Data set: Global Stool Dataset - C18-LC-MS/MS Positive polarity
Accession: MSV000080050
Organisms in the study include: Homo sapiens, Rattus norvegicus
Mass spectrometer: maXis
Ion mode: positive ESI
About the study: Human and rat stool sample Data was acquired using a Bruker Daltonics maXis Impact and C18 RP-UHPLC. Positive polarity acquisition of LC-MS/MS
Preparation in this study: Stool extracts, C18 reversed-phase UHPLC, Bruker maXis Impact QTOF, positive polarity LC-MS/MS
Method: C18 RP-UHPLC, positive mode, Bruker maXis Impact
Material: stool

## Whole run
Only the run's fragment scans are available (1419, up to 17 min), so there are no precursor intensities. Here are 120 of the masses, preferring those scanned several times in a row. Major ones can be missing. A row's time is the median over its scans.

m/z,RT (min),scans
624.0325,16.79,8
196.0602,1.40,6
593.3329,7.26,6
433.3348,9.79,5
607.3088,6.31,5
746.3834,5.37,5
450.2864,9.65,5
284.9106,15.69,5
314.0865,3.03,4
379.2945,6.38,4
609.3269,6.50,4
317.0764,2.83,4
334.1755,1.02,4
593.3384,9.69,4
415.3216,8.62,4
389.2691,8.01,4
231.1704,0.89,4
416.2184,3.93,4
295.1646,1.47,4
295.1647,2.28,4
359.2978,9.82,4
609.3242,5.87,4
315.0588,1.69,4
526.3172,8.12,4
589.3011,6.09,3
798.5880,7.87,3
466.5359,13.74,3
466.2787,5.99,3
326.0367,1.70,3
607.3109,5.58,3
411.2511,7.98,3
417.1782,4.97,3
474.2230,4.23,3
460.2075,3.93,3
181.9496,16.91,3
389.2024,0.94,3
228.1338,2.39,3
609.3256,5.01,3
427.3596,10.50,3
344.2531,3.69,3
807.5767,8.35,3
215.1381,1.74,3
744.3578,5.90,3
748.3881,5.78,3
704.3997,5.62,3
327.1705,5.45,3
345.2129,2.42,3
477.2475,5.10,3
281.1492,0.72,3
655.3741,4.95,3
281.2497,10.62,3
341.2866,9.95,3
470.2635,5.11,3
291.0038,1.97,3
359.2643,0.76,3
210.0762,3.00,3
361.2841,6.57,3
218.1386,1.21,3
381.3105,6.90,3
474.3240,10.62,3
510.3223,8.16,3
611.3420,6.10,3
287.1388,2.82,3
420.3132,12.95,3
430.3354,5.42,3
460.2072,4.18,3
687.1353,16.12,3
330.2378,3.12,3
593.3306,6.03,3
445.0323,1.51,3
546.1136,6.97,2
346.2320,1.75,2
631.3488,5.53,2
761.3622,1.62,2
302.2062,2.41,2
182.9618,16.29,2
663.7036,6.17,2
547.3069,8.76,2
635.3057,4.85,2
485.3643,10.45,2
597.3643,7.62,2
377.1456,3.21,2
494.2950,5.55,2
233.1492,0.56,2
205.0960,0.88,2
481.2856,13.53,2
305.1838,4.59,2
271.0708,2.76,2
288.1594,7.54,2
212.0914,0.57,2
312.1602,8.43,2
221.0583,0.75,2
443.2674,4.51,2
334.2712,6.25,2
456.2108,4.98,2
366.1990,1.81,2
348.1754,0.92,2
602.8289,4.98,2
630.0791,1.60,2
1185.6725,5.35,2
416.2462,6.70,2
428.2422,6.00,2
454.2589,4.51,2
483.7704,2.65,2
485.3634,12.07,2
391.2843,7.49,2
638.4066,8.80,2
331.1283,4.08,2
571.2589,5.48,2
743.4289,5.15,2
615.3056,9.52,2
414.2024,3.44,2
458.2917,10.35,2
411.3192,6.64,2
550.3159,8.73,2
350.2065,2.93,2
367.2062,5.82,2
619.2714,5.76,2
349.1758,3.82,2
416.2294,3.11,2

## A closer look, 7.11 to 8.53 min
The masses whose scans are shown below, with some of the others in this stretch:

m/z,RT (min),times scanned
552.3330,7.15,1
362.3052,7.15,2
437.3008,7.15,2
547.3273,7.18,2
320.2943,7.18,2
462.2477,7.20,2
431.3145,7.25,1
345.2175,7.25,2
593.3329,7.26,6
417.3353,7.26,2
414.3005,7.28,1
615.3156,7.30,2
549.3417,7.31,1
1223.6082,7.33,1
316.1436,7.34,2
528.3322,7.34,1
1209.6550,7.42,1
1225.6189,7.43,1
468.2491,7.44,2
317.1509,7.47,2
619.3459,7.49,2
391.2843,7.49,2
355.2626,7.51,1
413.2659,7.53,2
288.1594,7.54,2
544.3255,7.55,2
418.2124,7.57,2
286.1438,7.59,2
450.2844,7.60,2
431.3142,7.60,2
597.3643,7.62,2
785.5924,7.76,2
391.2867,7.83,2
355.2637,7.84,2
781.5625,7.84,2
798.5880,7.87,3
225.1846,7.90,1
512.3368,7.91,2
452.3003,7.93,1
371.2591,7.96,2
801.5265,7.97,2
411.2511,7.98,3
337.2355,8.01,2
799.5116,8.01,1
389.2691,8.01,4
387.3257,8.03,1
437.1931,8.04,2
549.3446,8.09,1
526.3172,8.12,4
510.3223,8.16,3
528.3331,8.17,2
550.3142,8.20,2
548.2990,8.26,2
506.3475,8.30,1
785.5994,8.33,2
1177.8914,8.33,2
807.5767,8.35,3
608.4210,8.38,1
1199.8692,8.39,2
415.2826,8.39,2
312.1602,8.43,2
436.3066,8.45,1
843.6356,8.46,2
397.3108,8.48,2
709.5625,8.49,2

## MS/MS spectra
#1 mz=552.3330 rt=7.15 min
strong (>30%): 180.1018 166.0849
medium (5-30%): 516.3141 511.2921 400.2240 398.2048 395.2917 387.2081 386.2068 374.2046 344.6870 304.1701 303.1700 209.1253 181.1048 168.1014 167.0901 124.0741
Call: Tentative composition C30H50NO6S+. A better scan would help confirm this.
Assigned peaks: m/z 124.0741 C7H10NO+ | m/z 166.0849 C9H12NO2+ | m/z 168.1014 C9H14NO2+ | m/z 180.1018 C10H14NO2+ | m/z 303.1700 C22H23O+ | m/z 304.1701 C18H26NOS+ | m/z 395.2917 C27H39O2+ | m/z 516.3141 C30H46NO4S+

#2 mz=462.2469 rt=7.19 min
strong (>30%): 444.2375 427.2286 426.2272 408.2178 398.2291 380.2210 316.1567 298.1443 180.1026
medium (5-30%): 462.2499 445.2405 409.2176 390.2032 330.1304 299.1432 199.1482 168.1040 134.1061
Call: Tentative composition C25H36NO7+.
Assigned peaks: m/z 180.1026 C10H14NO2+ | m/z 199.1482 C15H19+ | m/z 298.1443 C18H20NO3+ | m/z 299.1432 C22H19O+ | m/z 316.1567 C18H22NO4+ | m/z 330.1304 C18H20NO5+ | m/z 380.2210 C24H30NO3+ | m/z 390.2032 C25H28NO3+ | m/z 398.2291 C24H32NO4+ | m/z 408.2178 C25H30NO4+ | m/z 409.2176 C22H33O7+ | m/z 426.2272 C25H32NO5+ | m/z 444.2375 C25H34NO6+ | m/z 462.2499 C25H36NO7+ precursor

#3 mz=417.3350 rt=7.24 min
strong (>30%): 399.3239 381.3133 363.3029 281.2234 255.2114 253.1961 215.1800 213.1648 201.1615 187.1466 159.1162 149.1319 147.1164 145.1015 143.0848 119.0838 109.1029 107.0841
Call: Composition C27H45O3+; not identified further. A better scan would help confirm this.
Assigned peaks: m/z 107.0841 C8H11+ | m/z 119.0838 C9H11+ | m/z 143.0848 C11H11+ | m/z 145.1015 C11H13+ | m/z 147.1164 C11H15+ | m/z 149.1319 C11H17+ | m/z 159.1162 C12H15+ | m/z 187.1466 C14H19+ | m/z 201.1615 C15H21+ | m/z 213.1648 C16H21+ | m/z 215.1800 C16H23+ | m/z 255.2114 C19H27+ | m/z 363.3029 C27H39+ | m/z 381.3133 C27H41O+ | m/z 399.3239 C27H43O2+

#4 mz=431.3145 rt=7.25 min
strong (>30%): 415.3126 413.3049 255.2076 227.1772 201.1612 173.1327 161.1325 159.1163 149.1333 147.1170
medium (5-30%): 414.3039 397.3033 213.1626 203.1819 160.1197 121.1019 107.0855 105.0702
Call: Composition C27H43O4+; not identified further. Class: Steroids and steroid derivatives.
Assigned peaks: m/z 105.0702 C8H9+ | m/z 107.0855 C8H11+ | m/z 121.1019 C9H13+ | m/z 147.1170 C11H15+ | m/z 149.1333 C11H17+ | m/z 159.1163 C12H15+ | m/z 161.1325 C12H17+ | m/z 173.1327 C13H17+ | m/z 201.1612 C15H21+ | m/z 213.1626 C16H21+ | m/z 227.1772 C17H23+ | m/z 255.2076 C19H27+ | m/z 413.3049 C27H41O3+

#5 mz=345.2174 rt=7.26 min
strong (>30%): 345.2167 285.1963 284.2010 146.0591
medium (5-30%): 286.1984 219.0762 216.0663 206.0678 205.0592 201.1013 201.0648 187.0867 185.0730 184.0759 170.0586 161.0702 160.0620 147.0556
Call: Ion C20H29N2O3+, likely [M+H]+ of C20H28N2O3; structure open.
Assigned peaks: m/z 146.0591 C9H8NO+ | m/z 147.0556 C8H7N2O+ | m/z 161.0702 C9H9N2O+ | m/z 170.0586 C11H8NO+ | m/z 184.0759 C12H10NO+ | m/z 187.0867 C11H11N2O+ | m/z 201.0648 C11H9N2O2+ | m/z 201.1013 C12H13N2O+ | m/z 205.0592 C10H9N2O3+ | m/z 216.0663 C12H10NO3+ | m/z 219.0762 C11H11N2O3+ | m/z 284.2010 C19H26NO+ | m/z 285.1963 C18H25N2O+ | m/z 345.2167 C20H29N2O3+ precursor

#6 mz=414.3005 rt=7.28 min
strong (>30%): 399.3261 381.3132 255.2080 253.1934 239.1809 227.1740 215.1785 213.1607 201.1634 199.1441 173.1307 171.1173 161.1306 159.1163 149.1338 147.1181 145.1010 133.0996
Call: Tentative composition C26H40NO3+.
Assigned peaks: m/z 133.0996 C10H13+ | m/z 145.1010 C11H13+ | m/z 147.1181 C11H15+ | m/z 149.1338 C11H17+ | m/z 159.1163 C12H15+ | m/z 161.1306 C12H17+ | m/z 171.1173 C13H15+ | m/z 173.1307 C13H17+ | m/z 201.1634 C15H21+ | m/z 213.1607 C16H21+ | m/z 215.1785 C16H23+ | m/z 239.1809 C18H23+ | m/z 253.1934 C19H25+ | m/z 255.2080 C19H27+

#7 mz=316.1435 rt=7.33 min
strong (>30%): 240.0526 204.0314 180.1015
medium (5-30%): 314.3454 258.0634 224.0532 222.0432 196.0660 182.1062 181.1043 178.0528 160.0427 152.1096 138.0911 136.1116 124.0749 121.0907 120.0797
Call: Reads as calcium adduct ion (CaC13H26NO5+).

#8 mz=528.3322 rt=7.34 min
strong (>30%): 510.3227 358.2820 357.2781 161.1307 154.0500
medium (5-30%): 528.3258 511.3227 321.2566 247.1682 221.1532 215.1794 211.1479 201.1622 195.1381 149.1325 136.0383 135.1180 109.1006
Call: Ion C31H46NO6+, likely [M+H]+ of C31H45NO6; structure open. Class: Steroids and steroid derivatives.
Assigned peaks: m/z 109.1006 C8H13+ | m/z 135.1180 C10H15+ | m/z 136.0383 C7H6NO2+ | m/z 149.1325 C11H17+ | m/z 154.0500 C7H8NO3+ | m/z 161.1307 C12H17+ | m/z 195.1381 C12H19O2+ | m/z 201.1622 C15H21+ | m/z 211.1479 C16H19+ | m/z 215.1794 C16H23+ | m/z 221.1532 C14H21O2+ | m/z 247.1682 C16H23O2+ | m/z 321.2566 C24H33+ | m/z 357.2781 C24H37O2+ | m/z 510.3227 C31H44NO5+ | m/z 528.3258 C31H46NO6+ precursor

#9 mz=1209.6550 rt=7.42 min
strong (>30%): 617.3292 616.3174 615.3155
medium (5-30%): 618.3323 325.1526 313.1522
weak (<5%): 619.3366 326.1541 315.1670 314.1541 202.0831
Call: Composition C66H88N8NaO12+; not identified further. The selected precursor is its M+2 isotope peak.

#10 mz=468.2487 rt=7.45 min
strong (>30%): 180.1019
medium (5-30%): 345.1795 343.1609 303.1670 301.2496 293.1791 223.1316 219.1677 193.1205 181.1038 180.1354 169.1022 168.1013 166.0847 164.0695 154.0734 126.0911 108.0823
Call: Small ions: 108.0823 C7H10N+. Formula candidates: C26H34N3O5+, score 0.23. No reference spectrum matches.

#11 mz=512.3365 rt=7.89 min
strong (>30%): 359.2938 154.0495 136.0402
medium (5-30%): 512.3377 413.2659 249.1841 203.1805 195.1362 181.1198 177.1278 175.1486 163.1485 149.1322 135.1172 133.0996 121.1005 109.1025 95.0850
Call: Likely CC(CCC(=O)O)C1CCC2C3CCC4CC(Nc5c(O)cccc5C(=O)O)CCC4(C)C3CCC12C or a close isomer (C31H45NO5, [M+H]+). Class: Steroids and steroid derivatives.
Assigned peaks: m/z 95.0850 C7H11+ | m/z 109.1025 C8H13+ | m/z 121.1005 C9H13+ | m/z 133.0996 C10H13+ | m/z 135.1172 C10H15+ | m/z 136.0402 C7H6NO2+ | m/z 149.1322 C11H17+ | m/z 154.0495 C7H8NO3+ | m/z 163.1485 C12H19+ | m/z 175.1486 C13H19+ | m/z 177.1278 C12H17O+ | m/z 181.1198 C11H17O2+ | m/z 195.1362 C12H19O2+ | m/z 203.1805 C15H23+ | m/z 249.1841 C16H25O2+ | m/z 359.2938 C24H39O2+ | m/z 413.2659 C26H37O4+ | m/z 512.3377 C31H46NO5+ precursor
Structure candidates for C31H45NO5 [M+H]+, most likely first: 25% CC(CCC(=O)O)C1CCC2C3CCC4CC(Nc5c(O)cccc5C(=O)O)CCC4(C)C3CCC12C | 7% CC(CCC(=O)O)C1CCC2C3CCC4CC(Nc5cc(C(=O)O)ccc5O)CCC4(C)C3CCC12C | 68% none of these

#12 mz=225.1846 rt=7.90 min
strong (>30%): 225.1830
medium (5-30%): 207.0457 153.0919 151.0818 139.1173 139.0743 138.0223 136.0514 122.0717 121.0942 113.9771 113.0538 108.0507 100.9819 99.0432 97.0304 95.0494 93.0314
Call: Tentative composition C14H25O2+. The call may need more than this one scan.

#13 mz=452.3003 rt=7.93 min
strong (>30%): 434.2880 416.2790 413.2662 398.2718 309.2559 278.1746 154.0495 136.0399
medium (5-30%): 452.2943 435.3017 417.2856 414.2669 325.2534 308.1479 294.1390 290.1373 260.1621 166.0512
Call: Tentative composition C25H42NO6+.
Assigned peaks: m/z 136.0399 C7H6NO2+ | m/z 154.0495 C7H8NO3+ | m/z 166.0512 C8H8NO3+ | m/z 260.1621 C16H22NO2+ | m/z 278.1746 C16H24NO3+ | m/z 308.1479 C16H22NO5+ | m/z 309.2559 C23H33+ | m/z 325.2534 C23H33O+ | m/z 398.2718 C25H36NO3+ | m/z 416.2790 C25H38NO4+ | m/z 434.2880 C25H40NO5+ | m/z 452.2943 C25H42NO6+ precursor

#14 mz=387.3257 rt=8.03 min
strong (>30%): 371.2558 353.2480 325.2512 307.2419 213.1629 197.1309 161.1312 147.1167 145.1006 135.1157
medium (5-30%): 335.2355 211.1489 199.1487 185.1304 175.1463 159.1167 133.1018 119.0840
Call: Composition C26H43O2+; not identified further. A better scan would help confirm this.
Assigned peaks: m/z 119.0840 C9H11+ | m/z 133.1018 C10H13+ | m/z 135.1157 C10H15+ | m/z 145.1006 C11H13+ | m/z 147.1167 C11H15+ | m/z 159.1167 C12H15+ | m/z 161.1312 C12H17+ | m/z 175.1463 C13H19+ | m/z 185.1304 C14H17+ | m/z 197.1309 C15H17+ | m/z 199.1487 C15H19+ | m/z 211.1489 C16H19+ | m/z 213.1629 C16H21+ | m/z 307.2419 C23H31+ | m/z 325.2512 C23H33O+

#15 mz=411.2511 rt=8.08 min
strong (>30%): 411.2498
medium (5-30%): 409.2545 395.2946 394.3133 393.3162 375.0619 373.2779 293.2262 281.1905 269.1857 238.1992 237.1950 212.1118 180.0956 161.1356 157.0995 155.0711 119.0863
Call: Tentative composition C24H36NaO4+. A better scan would help confirm this.

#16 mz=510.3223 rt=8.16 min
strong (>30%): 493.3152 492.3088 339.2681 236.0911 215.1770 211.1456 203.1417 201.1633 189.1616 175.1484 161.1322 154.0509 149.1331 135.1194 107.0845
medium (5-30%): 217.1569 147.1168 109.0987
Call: Tentative composition C31H44NO5+.
Assigned peaks: m/z 107.0845 C8H11+ | m/z 147.1168 C11H15+ | m/z 149.1331 C11H17+ | m/z 154.0509 C7H8NO3+ | m/z 161.1322 C12H17+ | m/z 175.1484 C13H19+ | m/z 189.1616 C14H21+ | m/z 201.1633 C15H21+ | m/z 203.1417 C14H19O+ | m/z 211.1456 C16H19+ | m/z 215.1770 C16H23+ | m/z 217.1569 C15H21O+ | m/z 236.0911 C12H14NO4+ | m/z 339.2681 C24H35O+ | m/z 492.3088 C31H42NO4+

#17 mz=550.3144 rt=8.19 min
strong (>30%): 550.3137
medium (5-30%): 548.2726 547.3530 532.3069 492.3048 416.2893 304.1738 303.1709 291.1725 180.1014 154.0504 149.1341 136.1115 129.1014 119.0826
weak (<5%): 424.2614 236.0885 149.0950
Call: Ion C31H45NNaO6+, likely [M+Na]+ of C31H45NO6; structure open. This ion alone may not settle the call.
Assigned peaks: m/z 136.1115 C9H14N+ | m/z 154.0504 C7H8NO3+ | m/z 180.1014 C10H14NO2+ | m/z 532.3069 C31H43NNaO5+ | m/z 550.3137 C31H45NNaO6+ precursor

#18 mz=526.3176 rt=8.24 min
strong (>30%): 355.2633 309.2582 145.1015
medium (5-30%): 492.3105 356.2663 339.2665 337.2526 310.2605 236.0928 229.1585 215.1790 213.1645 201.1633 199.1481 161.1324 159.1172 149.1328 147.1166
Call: Small ions: 149.1328 C11H17+. Formula candidates: C31H44NO6+, score 0.37. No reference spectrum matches. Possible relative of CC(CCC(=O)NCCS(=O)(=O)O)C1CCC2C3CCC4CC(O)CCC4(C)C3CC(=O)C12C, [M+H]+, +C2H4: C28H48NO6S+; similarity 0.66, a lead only.

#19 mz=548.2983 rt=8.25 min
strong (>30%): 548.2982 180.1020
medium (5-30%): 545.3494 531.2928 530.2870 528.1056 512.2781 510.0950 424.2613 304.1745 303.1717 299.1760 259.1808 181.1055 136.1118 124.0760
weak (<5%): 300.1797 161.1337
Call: Mass differences fit H2O to 530.2870. Formula candidates: C26H47NO9P+, score 0.45; C33H42NO6+, score 0.41; C28H42N3O8+, score 0.08. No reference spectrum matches.

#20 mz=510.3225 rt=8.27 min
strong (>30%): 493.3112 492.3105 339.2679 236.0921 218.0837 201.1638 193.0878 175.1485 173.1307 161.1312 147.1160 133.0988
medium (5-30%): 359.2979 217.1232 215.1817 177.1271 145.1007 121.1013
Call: Tentative composition C28H48NO5S+.
Assigned peaks: m/z 121.1013 C9H13+ | m/z 145.1007 C11H13+ | m/z 147.1160 C11H15+ | m/z 161.1312 C12H17+ | m/z 173.1307 C13H17+ | m/z 175.1485 C13H19+ | m/z 177.1271 C12H17O+ | m/z 193.0878 C8H17O3S+ | m/z 201.1638 C15H21+ | m/z 215.1817 C13H27S+ | m/z 218.0837 C9H16NO3S+ | m/z 359.2979 C21H43O2S+ | m/z 492.3105 C28H46NO4S+

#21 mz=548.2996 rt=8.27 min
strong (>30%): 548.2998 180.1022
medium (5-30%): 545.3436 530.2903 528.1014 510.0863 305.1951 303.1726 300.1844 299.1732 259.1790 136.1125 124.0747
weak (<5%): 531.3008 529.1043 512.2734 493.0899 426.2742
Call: Mass differences fit H2O to 530.2903. Formula candidates: C33H42NO6+, score 0.77; C28H42N3O8+, score 0.08. If C33H42NO6+: fragments: 530.2903 C33H40NO5+, 512.2734 C33H38NO4+, 305.1951 C15H29O6+, 303.1726 C22H23O+, 180.1022 C10H14NO2+, 136.1125 C9H14N+, 124.0747 C7H10NO+. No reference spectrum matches.

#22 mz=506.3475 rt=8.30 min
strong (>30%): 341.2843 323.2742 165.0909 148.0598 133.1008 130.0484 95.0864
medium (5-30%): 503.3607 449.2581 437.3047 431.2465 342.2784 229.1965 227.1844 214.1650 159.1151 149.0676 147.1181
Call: Tentative composition C29H48NO6+.
Assigned peaks: m/z 95.0864 C7H11+ | m/z 130.0484 C5H8NO3+ | m/z 133.1008 C10H13+ | m/z 147.1181 C11H15+ | m/z 148.0598 C5H10NO4+ | m/z 159.1151 C12H15+ | m/z 165.0909 C10H13O2+ | m/z 229.1965 C17H25+ | m/z 323.2742 C24H35+ | m/z 341.2843 C24H37O+ | m/z 342.2784 C23H36NO+
Structure candidates for C29H47NO6 [M+H]+, most likely first: 15% glutamylolithocholic acid, CC(CCC(=O)NC(CCC(=O)O)C(=O)O)C1CCC2C3CCC4CC(O)CCC4(C)C3CCC12C | 85% none of these

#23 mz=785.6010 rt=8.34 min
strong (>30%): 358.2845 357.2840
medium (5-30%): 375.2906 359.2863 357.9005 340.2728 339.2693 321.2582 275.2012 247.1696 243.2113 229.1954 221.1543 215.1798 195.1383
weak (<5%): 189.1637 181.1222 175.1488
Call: Composition C48H81O8+; not identified further. Class: Steroids and steroid derivatives.
Assigned peaks: m/z 175.1488 C13H19+ | m/z 181.1222 C11H17O2+ | m/z 189.1637 C14H21+ | m/z 195.1383 C12H19O2+ | m/z 215.1798 C16H23+ | m/z 221.1543 C14H21O2+ | m/z 229.1954 C17H25+ | m/z 243.2113 C18H27+ | m/z 247.1696 C16H23O2+ | m/z 275.2012 C18H27O2+ | m/z 321.2582 C24H33+ | m/z 339.2693 C24H35O+ | m/z 375.2906 C24H39O3+

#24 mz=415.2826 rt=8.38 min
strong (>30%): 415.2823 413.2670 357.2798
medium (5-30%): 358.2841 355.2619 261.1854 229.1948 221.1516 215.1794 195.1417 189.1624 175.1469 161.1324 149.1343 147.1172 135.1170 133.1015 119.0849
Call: Composition C24H40NaO4+; not identified further. Class: Steroids and steroid derivatives. A better scan would help confirm this.
Assigned peaks: m/z 119.0849 C9H11+ | m/z 133.1015 C10H13+ | m/z 135.1170 C10H15+ | m/z 147.1172 C11H15+ | m/z 161.1324 C12H17+ | m/z 215.1794 C16H23+ | m/z 261.1854 C17H25O2+ | m/z 357.2798 C24H37O2+ | m/z 415.2823 C24H40NaO4+ precursor

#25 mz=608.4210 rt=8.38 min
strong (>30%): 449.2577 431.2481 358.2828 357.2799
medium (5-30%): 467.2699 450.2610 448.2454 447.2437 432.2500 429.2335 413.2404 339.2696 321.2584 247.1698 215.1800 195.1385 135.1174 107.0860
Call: Small ions: 135.1174 C10H15+, 107.0860 C8H11+. No formula scored well. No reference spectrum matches.

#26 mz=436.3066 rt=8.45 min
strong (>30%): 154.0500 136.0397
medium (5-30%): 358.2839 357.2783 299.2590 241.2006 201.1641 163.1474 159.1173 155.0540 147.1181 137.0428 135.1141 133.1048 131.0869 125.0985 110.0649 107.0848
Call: Tentative composition C25H42NO5+.
Assigned peaks: m/z 107.0848 C8H11+ | m/z 131.0869 C10H11+ | m/z 136.0397 C7H6NO2+ | m/z 147.1181 C11H15+ | m/z 154.0500 C7H8NO3+ | m/z 159.1173 C12H15+ | m/z 163.1474 C12H19+ | m/z 201.1641 C15H21+ | m/z 299.2590 C18H35O3+ | m/z 357.2783 C24H37O2+

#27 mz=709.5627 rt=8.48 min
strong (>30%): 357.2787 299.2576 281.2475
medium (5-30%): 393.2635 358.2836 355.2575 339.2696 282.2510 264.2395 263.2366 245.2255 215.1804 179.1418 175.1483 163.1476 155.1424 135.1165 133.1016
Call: Tentative composition C42H77O8+.
Assigned peaks: m/z 133.1016 C10H13+ | m/z 135.1165 C10H15+ | m/z 155.1424 C10H19O+ | m/z 163.1476 C12H19+ | m/z 175.1483 C13H19+ | m/z 179.1418 C12H19O+ | m/z 215.1804 C16H23+ | m/z 245.2255 C18H29+ | m/z 263.2366 C18H31O+ | m/z 281.2475 C18H33O2+ | m/z 299.2576 C18H35O3+ | m/z 339.2696 C24H35O+ | m/z 357.2787 C24H37O2+ | m/z 393.2635 C23H37O5+

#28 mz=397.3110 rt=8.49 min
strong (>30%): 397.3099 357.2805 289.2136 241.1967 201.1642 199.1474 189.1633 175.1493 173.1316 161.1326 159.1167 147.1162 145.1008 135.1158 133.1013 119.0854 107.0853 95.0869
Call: Ion C27H41O2+, likely [M+H-2H2O]+ of C27H44O4; structure open.
Assigned peaks: m/z 95.0869 C7H11+ | m/z 107.0853 C8H11+ | m/z 119.0854 C9H11+ | m/z 133.1013 C10H13+ | m/z 135.1158 C10H15+ | m/z 145.1008 C11H13+ | m/z 147.1162 C11H15+ | m/z 159.1167 C12H15+ | m/z 161.1326 C12H17+ | m/z 173.1316 C13H17+ | m/z 175.1493 C13H19+ | m/z 189.1633 C14H21+ | m/z 199.1474 C15H19+ | m/z 201.1642 C15H21+ | m/z 241.1967 C18H25+ | m/z 289.2136 C19H29O2+ | m/z 357.2805 C24H37O2+ | m/z 397.3099 C27H41O2+ precursor
Structure candidates for C27H44O4 [M+H-2H2O]+, most likely first: 45% C=CCOC(=O)CCC(C)C1CCC2C3CCC4CC(O)CCC4(C)C3CC(O)C12C | 4% C=CCC1C(O)C2C3CCC(C(C)CCC(=O)O)C3(C)CCC2C2(C)CCC(O)CC12 | 3% C=CCOC(=O)CCC(C)C1CCC2C3C(O)CC4CC(O)CCC4(C)C3CCC12C (in silico) | 48% none of these

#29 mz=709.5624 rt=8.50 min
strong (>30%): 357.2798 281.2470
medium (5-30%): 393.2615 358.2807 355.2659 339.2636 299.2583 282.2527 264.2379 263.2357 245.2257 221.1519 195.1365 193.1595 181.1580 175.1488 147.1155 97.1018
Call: Tentative composition C42H77O8+.
Assigned peaks: m/z 97.1018 C7H13+ | m/z 147.1155 C11H15+ | m/z 175.1488 C13H19+ | m/z 181.1580 C12H21O+ | m/z 193.1595 C13H21O+ | m/z 195.1365 C12H19O2+ | m/z 221.1519 C14H21O2+ | m/z 245.2257 C18H29+ | m/z 263.2357 C18H31O+ | m/z 281.2470 C18H33O2+ | m/z 299.2583 C18H35O3+ | m/z 339.2636 C24H35O+ | m/z 355.2659 C24H35O2+ | m/z 357.2798 C24H37O2+ | m/z 393.2615 C23H37O5+

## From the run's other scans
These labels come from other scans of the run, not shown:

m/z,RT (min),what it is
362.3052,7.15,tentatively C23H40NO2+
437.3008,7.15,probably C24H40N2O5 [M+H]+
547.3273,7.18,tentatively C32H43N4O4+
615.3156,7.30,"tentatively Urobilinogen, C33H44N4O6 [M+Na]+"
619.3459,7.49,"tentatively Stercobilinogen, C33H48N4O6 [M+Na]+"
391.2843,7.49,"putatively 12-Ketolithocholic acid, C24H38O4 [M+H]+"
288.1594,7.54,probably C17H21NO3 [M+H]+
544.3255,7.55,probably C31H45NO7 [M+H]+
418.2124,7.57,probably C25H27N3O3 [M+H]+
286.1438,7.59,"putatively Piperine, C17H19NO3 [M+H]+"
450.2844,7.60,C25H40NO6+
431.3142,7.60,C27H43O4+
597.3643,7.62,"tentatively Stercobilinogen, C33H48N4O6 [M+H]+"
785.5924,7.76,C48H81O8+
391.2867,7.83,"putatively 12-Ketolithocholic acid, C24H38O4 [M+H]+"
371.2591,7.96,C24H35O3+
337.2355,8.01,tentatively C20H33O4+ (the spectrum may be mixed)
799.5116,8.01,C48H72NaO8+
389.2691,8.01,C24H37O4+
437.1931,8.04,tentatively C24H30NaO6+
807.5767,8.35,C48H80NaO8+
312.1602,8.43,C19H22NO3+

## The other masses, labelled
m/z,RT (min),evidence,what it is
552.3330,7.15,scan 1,tentatively C30H50NO6S+
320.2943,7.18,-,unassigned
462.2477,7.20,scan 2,tentatively C25H36NO7+
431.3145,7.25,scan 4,C27H43O4+
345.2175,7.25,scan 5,probably C20H28N2O3 [M+H]+
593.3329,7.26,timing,probably [M+H]+ of the molecule that gives 615.3156 (tentatively Urobilinogen)
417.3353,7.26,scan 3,probably C27H45O3+
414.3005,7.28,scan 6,tentatively C26H40NO3+
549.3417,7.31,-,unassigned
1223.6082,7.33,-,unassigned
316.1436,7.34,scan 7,probably a calcium adduct ion
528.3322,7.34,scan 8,probably C31H45NO6 [M+H]+
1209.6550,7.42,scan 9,perhaps an isotope peak of C66H88N8NaO12+
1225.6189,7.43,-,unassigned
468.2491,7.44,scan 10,unassigned
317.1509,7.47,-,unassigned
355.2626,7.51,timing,probably [M+H-2H2O]+ of the molecule that gives 391.2843 (putatively 12-Ketolithocholic acid)
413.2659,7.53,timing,probably [M+Na]+ of the molecule that gives 391.2843 (putatively 12-Ketolithocholic acid)
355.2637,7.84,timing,probably [M+H-2H2O]+ of the molecule that gives 391.2867 (putatively 12-Ketolithocholic acid)
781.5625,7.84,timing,probably [2M+H]+ of the molecule that gives 391.2867 (putatively 12-Ketolithocholic acid)
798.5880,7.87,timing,probably [2M+NH4]+ of the molecule that gives 391.2867 (putatively 12-Ketolithocholic acid)
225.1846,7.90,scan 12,tentatively C14H25O2+
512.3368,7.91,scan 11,"likely CC(CCC(=O)O)C1CCC2C3CCC4CC(Nc5c(O)cccc5C(=O)O)CCC4(C)C3CCC12C or an isomer, C31H45NO5 [M+H]+"
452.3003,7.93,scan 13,tentatively C25H42NO6+
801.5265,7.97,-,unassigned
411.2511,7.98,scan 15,tentatively C24H36NaO4+
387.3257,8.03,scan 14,probably C26H43O2+
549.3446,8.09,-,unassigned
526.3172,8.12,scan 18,unassigned
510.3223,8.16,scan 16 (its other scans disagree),tentatively C31H44NO5+
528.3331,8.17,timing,probably [M+H]+ of the molecule that gives 550.3142 (C31H45NO6)
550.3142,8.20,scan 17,probably C31H45NO6 [M+Na]+
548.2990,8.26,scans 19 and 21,unassigned
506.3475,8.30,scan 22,tentatively C29H48NO6+
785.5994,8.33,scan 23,C48H81O8+
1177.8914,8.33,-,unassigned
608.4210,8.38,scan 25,unassigned
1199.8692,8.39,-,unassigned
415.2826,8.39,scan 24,probably C24H40NaO4+
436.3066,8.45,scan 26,tentatively C25H42NO5+
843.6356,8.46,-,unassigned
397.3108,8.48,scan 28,probably C27H44O4 [M+H-2H2O]+
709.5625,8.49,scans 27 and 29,tentatively C42H77O8+

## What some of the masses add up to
- At 7.30 min, 2 masses probably come from one molecule, tentatively Urobilinogen (C33H44N4O6): 615.3156 [M+Na]+ and 593.3329 [M+H]+.
- At 7.49 min, 3 masses probably come from one molecule, putatively 12-Ketolithocholic acid (C24H38O4): 391.2843 [M+H]+, 413.2659 [M+Na]+ and 355.2626 [M+H-2H2O]+.
- At 7.83 min, 4 masses probably come from one molecule, putatively 12-Ketolithocholic acid (C24H38O4): 391.2867 [M+H]+, 355.2637 [M+H-2H2O]+, 781.5625 [2M+H]+ and 798.5880 [2M+NH4]+.
- At 8.20 min, 2 masses probably come from one molecule, C31H45NO6: 550.3142 [M+Na]+ and 528.3331 [M+H]+.